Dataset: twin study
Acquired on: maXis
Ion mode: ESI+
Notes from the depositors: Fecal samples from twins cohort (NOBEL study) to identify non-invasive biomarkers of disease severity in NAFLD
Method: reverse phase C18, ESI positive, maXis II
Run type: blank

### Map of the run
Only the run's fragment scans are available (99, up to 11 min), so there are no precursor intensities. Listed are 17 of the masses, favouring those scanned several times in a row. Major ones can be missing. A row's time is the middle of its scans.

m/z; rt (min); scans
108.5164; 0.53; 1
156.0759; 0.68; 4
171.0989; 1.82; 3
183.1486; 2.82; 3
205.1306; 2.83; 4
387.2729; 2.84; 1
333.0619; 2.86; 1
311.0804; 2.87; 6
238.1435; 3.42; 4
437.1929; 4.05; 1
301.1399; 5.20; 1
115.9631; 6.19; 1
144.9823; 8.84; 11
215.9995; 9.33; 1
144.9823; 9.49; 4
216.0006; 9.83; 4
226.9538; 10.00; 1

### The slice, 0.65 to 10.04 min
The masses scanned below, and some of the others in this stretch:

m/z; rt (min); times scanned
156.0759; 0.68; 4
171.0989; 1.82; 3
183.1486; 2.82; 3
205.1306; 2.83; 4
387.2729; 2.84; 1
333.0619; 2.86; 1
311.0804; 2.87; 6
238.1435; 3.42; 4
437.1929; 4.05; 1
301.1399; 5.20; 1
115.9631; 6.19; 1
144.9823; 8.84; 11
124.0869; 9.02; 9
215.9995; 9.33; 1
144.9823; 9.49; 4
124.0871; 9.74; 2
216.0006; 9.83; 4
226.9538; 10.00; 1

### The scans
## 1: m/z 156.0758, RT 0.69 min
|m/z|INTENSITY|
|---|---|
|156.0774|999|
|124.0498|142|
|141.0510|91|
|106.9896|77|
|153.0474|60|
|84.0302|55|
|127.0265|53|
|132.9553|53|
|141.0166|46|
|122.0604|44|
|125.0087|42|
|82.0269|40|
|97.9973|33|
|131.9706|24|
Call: Ion formula probably C6H10N3O2+. This scan alone may not settle the call.

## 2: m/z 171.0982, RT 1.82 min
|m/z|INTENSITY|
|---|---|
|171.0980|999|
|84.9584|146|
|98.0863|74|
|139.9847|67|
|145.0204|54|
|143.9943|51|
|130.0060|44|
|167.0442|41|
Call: Ion formula probably C7H16NaO3+. This scan alone may not settle the call.

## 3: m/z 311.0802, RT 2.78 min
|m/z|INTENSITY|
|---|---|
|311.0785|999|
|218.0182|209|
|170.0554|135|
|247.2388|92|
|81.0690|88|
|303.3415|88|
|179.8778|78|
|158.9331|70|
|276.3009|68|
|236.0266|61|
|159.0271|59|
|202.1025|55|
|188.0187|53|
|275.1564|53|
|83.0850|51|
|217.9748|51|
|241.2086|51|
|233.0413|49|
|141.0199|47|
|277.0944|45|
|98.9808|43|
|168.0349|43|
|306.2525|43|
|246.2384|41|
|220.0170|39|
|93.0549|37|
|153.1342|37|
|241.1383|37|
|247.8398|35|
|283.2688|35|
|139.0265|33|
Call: Ion formula probably C12H15N4O4S+. This scan alone may not settle the call.

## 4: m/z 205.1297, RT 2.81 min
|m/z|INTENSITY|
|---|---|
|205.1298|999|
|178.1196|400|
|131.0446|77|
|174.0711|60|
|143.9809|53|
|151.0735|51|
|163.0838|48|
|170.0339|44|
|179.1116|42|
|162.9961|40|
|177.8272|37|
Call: Ion formula probably C10H18N2NaO+. This scan alone may not settle the call.
Peaks: 163.0838 C7H12N2NaO+; 178.1196 C9H17NNaO+; 205.1298 C10H18N2NaO+ precursor

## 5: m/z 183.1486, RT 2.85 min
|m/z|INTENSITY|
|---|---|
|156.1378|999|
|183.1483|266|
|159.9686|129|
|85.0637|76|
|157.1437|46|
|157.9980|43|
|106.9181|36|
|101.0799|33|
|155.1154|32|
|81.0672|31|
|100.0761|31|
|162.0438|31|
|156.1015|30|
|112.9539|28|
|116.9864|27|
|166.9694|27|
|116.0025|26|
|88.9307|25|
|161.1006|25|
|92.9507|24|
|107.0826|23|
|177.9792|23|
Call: Likely formula C10H18N2O ([M+H]+, ion C10H19N2O+). This scan alone may not settle the call.
Peaks: 85.0637 C5H9O+; 156.1378 C9H18NO+; 183.1483 C10H19N2O+ precursor

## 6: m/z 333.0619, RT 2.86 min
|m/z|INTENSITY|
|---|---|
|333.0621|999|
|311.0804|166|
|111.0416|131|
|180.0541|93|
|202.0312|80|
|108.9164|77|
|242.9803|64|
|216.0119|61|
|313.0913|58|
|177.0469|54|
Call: Composition C12H14N4NaO4S+; not identified further. Another ion of the same compound would help confirm this.
Peaks: 111.0416 C4H8NaO2+; 177.0469 C9H9N2S+; 202.0312 C11H8NOS+; 216.0119 C11H6NO2S+; 333.0621 C12H14N4NaO4S+ precursor

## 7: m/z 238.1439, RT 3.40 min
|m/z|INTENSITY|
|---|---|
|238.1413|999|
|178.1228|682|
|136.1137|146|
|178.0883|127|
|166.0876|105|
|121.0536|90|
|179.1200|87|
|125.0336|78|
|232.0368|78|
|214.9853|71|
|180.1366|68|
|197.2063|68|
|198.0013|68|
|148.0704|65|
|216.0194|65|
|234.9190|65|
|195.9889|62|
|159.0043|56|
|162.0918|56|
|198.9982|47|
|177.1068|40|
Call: Composition C13H20NO3+; not identified further. This scan alone may not settle the call.

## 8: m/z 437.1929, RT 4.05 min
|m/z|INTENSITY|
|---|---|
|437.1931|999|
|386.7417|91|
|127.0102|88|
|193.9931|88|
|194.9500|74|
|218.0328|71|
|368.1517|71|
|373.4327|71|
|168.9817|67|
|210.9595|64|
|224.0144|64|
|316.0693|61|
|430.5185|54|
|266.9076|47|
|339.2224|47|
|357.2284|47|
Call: Ion formula probably C24H30NaO6+. This scan alone may not settle the call.

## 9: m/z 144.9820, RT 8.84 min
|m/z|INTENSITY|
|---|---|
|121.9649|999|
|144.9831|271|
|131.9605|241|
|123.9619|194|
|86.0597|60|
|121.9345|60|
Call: Reads as inorganic or metal-containing ion.

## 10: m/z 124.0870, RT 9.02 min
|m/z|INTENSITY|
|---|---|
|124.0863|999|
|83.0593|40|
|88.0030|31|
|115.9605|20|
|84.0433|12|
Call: Composition C6H10N3+; not identified further.

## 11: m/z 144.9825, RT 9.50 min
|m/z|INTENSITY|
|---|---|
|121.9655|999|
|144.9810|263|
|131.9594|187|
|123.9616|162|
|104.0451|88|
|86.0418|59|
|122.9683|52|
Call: Reads as inorganic or metal-containing ion.

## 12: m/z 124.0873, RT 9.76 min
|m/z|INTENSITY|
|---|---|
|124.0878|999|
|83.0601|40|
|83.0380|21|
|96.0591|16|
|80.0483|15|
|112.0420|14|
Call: Ion formula probably C6H10N3+.
Peaks: 80.0483 C5H6N+; 83.0601 C4H7N2+; 124.0878 C6H10N3+ precursor

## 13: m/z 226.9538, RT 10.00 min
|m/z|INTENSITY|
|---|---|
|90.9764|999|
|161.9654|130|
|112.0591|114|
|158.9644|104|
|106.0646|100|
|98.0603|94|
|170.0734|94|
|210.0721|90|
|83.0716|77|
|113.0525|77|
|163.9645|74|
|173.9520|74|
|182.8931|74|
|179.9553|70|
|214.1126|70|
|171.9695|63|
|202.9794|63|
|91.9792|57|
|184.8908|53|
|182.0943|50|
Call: Unassigned.

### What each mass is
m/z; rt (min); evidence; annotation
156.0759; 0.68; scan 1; tentatively C6H10N3O2+
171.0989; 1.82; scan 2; tentatively C7H16NaO3+
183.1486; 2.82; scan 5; probably C10H18N2O [M+H]+
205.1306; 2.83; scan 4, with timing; probably [M+Na]+ of the molecule that gives 183.1486 (C10H18N2O)
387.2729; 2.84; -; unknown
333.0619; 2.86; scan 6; probably C12H14N4NaO4S+
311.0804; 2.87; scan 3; tentatively C12H15N4O4S+
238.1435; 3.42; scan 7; probably C13H20NO3+
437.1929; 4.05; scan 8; tentatively C24H30NaO6+
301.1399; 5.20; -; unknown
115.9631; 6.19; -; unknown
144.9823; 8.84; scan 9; probably an inorganic or metal-containing ion
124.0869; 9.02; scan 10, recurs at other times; probably C6H10N3+ (perhaps background, or a peak's tail)
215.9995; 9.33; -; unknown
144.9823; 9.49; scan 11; probably an inorganic or metal-containing ion
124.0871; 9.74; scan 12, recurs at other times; tentatively C6H10N3+ (perhaps background, or a peak's tail)
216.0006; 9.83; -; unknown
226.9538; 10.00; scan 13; unknown

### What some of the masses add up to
- At 2.82 min, 2 masses probably come from one molecule, C10H18N2O: 183.1486 [M+H]+ and 205.1306 [M+Na]+.